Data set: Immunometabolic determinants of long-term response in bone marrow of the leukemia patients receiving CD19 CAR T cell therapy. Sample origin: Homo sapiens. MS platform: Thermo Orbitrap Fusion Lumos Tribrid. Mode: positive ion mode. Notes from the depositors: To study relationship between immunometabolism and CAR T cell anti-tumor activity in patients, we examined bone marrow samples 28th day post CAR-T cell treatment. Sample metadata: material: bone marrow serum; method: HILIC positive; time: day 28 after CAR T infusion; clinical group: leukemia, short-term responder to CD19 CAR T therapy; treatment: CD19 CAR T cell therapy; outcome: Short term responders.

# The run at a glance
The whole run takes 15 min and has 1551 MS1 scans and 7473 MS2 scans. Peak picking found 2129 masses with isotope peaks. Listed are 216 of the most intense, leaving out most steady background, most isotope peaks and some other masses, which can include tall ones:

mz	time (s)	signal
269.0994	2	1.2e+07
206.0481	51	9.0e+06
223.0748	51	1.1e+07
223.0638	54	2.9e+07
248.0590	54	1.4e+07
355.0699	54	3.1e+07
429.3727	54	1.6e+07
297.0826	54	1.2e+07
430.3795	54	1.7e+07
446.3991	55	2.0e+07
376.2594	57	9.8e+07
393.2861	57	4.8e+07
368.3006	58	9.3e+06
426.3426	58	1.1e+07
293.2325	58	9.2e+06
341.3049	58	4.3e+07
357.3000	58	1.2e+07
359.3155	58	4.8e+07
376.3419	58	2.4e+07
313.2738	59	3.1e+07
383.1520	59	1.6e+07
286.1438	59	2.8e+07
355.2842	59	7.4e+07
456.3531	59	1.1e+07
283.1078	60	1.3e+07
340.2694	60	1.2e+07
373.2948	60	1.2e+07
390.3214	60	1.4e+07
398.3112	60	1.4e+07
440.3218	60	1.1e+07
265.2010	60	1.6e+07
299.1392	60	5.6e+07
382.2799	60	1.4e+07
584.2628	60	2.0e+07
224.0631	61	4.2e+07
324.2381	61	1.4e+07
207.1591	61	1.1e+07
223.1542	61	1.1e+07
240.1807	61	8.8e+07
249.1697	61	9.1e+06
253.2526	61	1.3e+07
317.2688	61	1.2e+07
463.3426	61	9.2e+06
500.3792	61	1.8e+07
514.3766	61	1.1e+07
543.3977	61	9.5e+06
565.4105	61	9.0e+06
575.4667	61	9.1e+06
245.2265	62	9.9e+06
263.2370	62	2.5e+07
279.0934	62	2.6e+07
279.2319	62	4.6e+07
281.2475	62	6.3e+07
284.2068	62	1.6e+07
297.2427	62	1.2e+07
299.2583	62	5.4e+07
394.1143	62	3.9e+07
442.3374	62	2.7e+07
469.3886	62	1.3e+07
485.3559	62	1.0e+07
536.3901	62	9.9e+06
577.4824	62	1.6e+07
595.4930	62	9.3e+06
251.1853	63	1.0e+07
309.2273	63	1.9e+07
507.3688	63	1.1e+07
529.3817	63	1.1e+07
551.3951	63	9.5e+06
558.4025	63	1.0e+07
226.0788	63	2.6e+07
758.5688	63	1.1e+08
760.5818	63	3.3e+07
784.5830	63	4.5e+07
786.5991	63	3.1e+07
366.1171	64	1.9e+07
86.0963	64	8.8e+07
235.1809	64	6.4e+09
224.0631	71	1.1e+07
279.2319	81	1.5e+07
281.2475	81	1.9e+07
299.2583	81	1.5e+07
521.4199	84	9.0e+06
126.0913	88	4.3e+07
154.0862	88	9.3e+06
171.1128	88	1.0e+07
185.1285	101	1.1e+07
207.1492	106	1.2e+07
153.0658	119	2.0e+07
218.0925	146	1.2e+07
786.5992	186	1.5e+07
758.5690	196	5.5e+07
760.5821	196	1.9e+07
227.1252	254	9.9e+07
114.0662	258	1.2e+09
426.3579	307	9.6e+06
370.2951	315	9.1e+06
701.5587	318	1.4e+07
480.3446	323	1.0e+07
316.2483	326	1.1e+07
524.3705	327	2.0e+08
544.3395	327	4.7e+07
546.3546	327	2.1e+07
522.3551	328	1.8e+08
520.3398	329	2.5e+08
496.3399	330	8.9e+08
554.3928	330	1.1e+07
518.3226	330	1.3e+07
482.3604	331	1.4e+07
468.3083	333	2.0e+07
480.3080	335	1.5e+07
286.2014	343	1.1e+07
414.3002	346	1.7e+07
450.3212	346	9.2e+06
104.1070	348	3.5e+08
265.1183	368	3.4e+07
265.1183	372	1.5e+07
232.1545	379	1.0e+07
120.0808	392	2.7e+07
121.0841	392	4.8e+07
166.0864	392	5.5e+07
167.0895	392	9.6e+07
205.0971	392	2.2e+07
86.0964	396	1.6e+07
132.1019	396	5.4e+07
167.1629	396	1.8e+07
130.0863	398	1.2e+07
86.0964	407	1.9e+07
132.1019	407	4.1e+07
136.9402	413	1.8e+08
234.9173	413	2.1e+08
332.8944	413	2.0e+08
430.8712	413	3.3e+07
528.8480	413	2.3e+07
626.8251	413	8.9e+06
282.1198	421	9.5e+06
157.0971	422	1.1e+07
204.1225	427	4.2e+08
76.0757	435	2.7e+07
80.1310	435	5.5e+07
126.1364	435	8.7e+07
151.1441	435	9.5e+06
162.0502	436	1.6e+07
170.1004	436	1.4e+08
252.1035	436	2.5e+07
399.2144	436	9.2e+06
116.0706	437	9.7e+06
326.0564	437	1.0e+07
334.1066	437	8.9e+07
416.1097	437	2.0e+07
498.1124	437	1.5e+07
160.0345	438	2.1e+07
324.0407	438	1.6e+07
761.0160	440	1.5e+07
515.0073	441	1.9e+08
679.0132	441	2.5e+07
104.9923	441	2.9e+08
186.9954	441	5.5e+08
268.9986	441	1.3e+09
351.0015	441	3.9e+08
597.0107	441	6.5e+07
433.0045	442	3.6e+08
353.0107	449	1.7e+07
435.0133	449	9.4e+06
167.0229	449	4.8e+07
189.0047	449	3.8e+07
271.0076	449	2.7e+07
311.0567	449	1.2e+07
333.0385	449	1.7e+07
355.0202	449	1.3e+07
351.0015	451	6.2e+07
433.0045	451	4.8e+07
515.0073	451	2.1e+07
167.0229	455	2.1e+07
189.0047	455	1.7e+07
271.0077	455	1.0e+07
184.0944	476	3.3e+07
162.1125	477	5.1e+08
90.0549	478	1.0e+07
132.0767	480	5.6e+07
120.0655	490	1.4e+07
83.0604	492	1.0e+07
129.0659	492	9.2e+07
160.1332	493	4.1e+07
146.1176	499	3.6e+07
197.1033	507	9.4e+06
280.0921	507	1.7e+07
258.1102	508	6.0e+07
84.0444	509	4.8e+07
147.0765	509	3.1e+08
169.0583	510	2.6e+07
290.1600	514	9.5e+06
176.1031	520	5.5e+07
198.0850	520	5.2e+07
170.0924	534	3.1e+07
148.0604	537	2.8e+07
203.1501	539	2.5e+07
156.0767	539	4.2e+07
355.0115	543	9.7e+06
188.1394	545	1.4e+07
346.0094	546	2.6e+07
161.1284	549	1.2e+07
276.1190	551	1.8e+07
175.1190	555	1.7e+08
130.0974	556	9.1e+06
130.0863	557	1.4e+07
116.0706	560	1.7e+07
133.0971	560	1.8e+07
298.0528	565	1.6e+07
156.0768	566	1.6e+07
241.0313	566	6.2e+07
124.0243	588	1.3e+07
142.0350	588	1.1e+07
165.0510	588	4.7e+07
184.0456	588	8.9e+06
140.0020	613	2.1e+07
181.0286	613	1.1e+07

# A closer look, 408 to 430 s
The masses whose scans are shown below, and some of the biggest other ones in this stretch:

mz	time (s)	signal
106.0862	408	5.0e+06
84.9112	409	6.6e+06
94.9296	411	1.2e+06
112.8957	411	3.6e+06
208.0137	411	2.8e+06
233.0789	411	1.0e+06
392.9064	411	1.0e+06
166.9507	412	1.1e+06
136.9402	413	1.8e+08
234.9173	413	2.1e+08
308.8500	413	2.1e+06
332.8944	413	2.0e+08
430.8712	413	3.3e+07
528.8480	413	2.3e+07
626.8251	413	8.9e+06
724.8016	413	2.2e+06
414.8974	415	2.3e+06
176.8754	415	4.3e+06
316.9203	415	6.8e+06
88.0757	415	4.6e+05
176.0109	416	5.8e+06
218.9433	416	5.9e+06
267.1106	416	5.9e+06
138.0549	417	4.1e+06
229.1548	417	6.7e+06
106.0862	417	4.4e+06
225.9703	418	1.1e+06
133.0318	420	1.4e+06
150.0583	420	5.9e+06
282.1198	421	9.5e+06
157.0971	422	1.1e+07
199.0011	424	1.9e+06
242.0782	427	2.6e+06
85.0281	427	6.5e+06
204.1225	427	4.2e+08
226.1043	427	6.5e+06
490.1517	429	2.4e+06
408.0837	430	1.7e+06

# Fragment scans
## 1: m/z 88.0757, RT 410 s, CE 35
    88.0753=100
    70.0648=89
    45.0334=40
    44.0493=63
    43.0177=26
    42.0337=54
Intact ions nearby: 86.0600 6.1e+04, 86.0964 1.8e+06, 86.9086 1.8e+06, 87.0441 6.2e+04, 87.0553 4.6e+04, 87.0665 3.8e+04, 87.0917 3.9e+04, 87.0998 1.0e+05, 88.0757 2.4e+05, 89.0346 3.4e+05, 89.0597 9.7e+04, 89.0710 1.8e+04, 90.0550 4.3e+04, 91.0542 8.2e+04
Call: The ion is C4H10NO+. Confidence 1.00.
Assigned peaks: 42.0337 C2H4N+ (C2H6O lost); 43.0177 C2H3O+ (C2H7N lost); 44.0493 C2H6N+ (C2H4O lost); 45.0334 C2H5O+ (C2H5N lost); 70.0648 C4H8N+ (H2O lost); 88.0753 C4H10NO+ precursor

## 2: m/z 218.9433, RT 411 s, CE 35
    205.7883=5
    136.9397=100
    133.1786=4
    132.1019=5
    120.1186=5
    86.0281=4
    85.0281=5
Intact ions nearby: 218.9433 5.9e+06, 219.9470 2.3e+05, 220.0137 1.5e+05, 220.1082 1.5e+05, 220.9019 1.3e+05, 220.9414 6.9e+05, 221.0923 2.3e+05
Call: Reads as salt cluster ion (C2H6O6PNaK+). A better scan would help confirm this. Confidence 0.95.

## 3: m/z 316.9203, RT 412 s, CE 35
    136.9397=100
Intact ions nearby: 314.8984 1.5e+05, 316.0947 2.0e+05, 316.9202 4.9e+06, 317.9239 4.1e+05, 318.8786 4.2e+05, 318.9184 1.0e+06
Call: Reads as salt cluster ion (C4H9O8PNaK2+). Confidence 0.97.

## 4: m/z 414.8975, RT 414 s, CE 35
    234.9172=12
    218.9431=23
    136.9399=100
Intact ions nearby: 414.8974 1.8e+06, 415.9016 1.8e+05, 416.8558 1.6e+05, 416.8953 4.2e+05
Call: Reads as inorganic or metal-containing ion. A better scan would help confirm this. Confidence 0.68.

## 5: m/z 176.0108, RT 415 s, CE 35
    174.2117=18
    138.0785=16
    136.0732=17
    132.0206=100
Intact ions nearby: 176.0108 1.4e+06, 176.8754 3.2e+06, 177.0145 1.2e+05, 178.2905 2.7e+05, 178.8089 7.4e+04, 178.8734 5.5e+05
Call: Likely formula C7H7NO2 ([M+K]+, ion C7H7KNO2+). Confidence 0.83. Class: Pyridines and derivatives. This ion alone may not settle the call.
Assigned peaks: 132.0206 C6H7KN+ (CO2 lost)

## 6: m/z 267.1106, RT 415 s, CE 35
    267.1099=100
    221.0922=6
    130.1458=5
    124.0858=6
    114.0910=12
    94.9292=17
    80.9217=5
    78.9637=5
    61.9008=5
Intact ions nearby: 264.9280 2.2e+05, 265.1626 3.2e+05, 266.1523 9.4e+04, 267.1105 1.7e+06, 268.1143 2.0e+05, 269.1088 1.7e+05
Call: The ion is C11H20KN2O3+. This ion alone may not settle the call.

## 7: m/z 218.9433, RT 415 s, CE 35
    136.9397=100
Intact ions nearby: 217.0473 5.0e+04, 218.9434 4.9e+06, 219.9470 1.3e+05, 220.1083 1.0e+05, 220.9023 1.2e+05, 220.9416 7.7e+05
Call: Reads as inorganic or metal-containing ion. Confidence 0.65.

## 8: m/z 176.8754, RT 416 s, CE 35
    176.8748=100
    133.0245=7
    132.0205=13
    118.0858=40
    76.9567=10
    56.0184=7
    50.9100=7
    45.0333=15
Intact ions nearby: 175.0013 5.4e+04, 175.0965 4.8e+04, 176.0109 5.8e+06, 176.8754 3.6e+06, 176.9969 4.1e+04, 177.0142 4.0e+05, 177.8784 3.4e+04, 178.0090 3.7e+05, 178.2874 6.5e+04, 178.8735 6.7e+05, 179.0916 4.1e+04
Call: Not annotated.

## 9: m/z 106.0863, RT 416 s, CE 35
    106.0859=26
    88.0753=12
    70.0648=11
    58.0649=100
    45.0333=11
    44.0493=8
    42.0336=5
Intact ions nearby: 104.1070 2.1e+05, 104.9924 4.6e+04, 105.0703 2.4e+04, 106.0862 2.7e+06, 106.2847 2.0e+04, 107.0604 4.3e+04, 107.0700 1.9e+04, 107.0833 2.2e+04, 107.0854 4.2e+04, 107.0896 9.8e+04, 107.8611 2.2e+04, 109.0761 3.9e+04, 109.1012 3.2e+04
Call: [M+H]+ of C4H11NO2, probably Diethanolamine, OCCNCCO. Confidence 0.75.
Assigned peaks: 42.0336 C2H4N+; 44.0493 C2H6N+ (C2H6O2 lost); 45.0333 C2H5O+ (C2H7NO lost); 58.0649 C3H8N+ (CH4O2 lost); 70.0648 C4H8N+ (2 H2O lost); 88.0753 C4H10NO+ (H2O lost); 106.0859 C4H12NO2+ precursor
Structure candidates for C4H11NO2 [M+H]+, most likely first: Diethanolamine, OCCNCCO (75%); something else (25%)

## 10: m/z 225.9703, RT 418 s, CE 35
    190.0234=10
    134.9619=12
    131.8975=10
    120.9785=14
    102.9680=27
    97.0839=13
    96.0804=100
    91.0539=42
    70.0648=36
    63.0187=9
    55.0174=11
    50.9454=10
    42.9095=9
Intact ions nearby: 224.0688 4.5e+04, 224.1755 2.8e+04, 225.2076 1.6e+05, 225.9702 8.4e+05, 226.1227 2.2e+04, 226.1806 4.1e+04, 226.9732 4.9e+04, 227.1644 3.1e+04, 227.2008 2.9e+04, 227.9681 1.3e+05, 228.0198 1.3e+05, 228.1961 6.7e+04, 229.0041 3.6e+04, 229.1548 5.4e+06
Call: Unassigned.

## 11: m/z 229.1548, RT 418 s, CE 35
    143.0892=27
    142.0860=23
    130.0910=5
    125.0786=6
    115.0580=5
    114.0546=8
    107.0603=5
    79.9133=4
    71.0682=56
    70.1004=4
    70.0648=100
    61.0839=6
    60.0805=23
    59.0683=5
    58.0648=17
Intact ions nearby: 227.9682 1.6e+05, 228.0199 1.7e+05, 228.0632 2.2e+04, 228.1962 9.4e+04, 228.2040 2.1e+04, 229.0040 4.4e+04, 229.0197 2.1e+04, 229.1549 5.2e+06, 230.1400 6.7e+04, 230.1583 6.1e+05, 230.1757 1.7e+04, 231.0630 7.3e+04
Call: Tentatively Tmap, CC(C(=O)N1CCCC1C(=O)[O-])[N+](C)(C)C or a related isomer (C11H21N2O3, [M]+). Confidence 0.52. Class: Carboxylic acids and derivatives.
Assigned peaks: 58.0648 C3H8N+; 60.0805 C3H10N+; 70.0648 C4H8N+; 107.0603 C6H7N2+; 114.0546 C5H8NO2+; 142.0860 C7H12NO2+ (C4H9NO lost)
Structure candidates for C11H20N2O3 [M]+, most likely first: Tmap, CC(C(=O)N1CCCC1C(=O)[O-])[N+](C)(C)C (50%); something else (50%)

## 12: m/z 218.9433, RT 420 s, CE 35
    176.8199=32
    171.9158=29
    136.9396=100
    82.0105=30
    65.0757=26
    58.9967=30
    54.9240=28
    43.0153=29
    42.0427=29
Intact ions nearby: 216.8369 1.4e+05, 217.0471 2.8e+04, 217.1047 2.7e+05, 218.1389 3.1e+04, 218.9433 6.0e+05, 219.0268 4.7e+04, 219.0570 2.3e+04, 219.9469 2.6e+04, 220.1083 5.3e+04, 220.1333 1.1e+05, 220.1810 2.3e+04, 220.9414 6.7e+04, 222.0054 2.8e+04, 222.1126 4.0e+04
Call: Reads as salt cluster ion (C2H6O6PNaK+). A better scan would help confirm this. Confidence 0.95.

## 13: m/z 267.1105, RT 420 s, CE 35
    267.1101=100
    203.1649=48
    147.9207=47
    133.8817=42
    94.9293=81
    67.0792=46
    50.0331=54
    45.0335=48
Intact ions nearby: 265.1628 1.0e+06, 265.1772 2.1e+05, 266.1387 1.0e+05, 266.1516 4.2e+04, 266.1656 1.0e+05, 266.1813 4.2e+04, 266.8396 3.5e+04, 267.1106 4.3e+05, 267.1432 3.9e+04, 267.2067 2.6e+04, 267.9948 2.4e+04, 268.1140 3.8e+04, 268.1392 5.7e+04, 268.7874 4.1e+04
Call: The ion is C11H20KN2O3+. This ion alone may not settle the call. Some main peaks are unassigned, so the spectrum may be mixed.

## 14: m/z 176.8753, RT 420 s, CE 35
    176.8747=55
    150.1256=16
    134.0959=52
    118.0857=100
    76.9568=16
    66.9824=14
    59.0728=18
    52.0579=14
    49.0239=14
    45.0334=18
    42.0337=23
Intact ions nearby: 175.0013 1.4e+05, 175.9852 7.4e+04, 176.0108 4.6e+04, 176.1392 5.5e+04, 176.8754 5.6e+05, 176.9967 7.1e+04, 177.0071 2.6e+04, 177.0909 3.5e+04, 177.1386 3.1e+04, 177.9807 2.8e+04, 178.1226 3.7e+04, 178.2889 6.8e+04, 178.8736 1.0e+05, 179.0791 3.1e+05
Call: Unknown.

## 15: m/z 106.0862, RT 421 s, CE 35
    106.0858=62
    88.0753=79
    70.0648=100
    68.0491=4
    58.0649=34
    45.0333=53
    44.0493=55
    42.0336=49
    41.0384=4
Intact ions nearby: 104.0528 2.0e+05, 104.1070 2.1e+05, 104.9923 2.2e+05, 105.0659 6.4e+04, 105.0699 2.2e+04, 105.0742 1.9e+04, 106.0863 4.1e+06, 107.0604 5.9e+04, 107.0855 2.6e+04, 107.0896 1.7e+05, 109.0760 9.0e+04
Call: Diethanolamine, C4H11NO2, [M+H]+, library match (level 2). SMILES OCCNCCO. Belongs to Organic nitrogen compounds > Organonitrogen compounds.
Assigned peaks: 41.0384 C3H5+; 42.0336 C2H4N+; 44.0493 C2H6N+ (C2H6O2 lost); 45.0333 C2H5O+ (C2H7NO lost); 70.0648 C4H8N+ (2 H2O lost); 88.0753 C4H10NO+ (H2O lost); 106.0858 C4H12NO2+ precursor

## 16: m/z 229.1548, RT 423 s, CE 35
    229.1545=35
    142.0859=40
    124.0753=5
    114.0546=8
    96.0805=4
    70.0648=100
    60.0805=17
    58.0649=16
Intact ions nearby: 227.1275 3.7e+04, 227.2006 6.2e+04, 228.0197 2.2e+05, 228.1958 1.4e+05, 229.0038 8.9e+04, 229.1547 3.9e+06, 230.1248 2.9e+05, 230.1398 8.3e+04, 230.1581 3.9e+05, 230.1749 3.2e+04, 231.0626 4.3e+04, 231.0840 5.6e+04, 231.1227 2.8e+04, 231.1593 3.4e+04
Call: The ion is C11H21N2O3+. Confidence 0.99. Class: Carboxylic acids and derivatives.
Assigned peaks: 58.0649 C3H8N+; 60.0805 C3H10N+; 70.0648 C4H8N+; 96.0805 C6H10N+; 114.0546 C5H8NO2+; 124.0753 C7H10NO+; 142.0859 C7H12NO2+ (C4H9NO lost); 229.1545 C11H21N2O3+ precursor

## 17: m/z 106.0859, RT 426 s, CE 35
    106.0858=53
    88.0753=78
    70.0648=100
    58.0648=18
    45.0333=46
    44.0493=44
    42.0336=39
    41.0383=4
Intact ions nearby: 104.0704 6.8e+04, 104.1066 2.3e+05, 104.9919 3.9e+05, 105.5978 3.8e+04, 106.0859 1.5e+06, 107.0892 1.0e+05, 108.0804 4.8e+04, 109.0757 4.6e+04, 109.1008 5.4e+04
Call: [M+H]+, C4H11NO2, N(CCO)CCO, Diethanolamine [level 2] Isomers are not excluded. Class: Organonitrogen compounds.
Assigned peaks: 41.0383 C3H5+; 42.0336 C2H4N+; 44.0493 C2H6N+ (C2H6O2 lost); 45.0333 C2H5O+ (C2H7NO lost); 70.0648 C4H8N+ (2 H2O lost); 88.0753 C4H10NO+ (H2O lost); 106.0858 C4H12NO2+ precursor

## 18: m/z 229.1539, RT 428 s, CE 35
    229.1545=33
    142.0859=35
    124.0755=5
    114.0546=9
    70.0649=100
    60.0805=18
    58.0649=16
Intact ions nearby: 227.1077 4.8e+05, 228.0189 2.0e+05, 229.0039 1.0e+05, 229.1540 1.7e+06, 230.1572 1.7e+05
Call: The ion is C11H21N2O3+. Confidence 0.99. Class: Carboxylic acids and derivatives.
Assigned peaks: 58.0649 C3H8N+; 60.0805 C3H10N+; 70.0649 C4H8N+; 114.0546 C5H8NO2+; 124.0755 C7H10NO+; 142.0859 C7H12NO2+ (C4H9NO lost); 229.1545 C11H21N2O3+ precursor

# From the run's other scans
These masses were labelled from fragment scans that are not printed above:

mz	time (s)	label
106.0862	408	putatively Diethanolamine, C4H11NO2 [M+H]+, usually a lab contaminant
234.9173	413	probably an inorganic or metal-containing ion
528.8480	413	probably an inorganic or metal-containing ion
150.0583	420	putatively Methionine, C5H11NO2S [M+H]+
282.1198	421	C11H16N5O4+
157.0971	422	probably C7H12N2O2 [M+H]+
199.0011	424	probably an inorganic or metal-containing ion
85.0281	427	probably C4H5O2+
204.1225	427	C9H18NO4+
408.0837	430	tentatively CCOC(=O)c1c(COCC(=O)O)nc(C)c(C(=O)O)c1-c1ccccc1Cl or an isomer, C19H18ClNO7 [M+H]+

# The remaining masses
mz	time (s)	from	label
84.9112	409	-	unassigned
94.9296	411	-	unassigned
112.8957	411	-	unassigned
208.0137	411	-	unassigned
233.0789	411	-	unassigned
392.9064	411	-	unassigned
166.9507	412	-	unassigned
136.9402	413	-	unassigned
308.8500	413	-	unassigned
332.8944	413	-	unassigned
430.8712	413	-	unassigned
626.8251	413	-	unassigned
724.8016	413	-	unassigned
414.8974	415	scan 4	probably an inorganic or metal-containing ion
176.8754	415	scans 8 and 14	unassigned
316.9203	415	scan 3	probably a salt cluster ion
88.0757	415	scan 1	C4H10NO+
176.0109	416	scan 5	probably C7H7NO2 [M+K]+
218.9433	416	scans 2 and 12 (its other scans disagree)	probably a salt cluster ion
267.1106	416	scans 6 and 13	probably C11H20KN2O3+
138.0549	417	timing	probably [M+H]+ of the molecule that gives 176.0109 (C7H7NO2)
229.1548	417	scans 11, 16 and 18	tentatively Tmap or an isomer, C11H21N2O3 [M]+
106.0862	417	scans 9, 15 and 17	likely Diethanolamine, C4H11NO2 [M+H]+, usually a lab contaminant
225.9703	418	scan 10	unassigned
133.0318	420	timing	probably [M+H-NH3]+ of the molecule that gives 150.0583 (putatively Methionine)
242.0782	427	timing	probably [M+K]+ of the molecule that gives 204.1225 (C9H17NO4)
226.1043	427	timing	probably [M+Na]+ of the molecule that gives 204.1225 (C9H17NO4)
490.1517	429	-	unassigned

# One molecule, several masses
- At 416 s, 2 masses probably come from one molecule, C7H7NO2: 176.0109 [M+K]+ and 138.0549 [M+H]+.
- At 420 s, 2 masses probably come from one molecule, putatively Methionine (C5H11NO2S): 150.0583 [M+H]+ and 133.0318 [M+H-NH3]+.
- At 427 s, 3 masses probably come from one molecule, C9H17NO4: 204.1225 [M+H]+, 226.1043 [M+Na]+ and 242.0782 [M+K]+.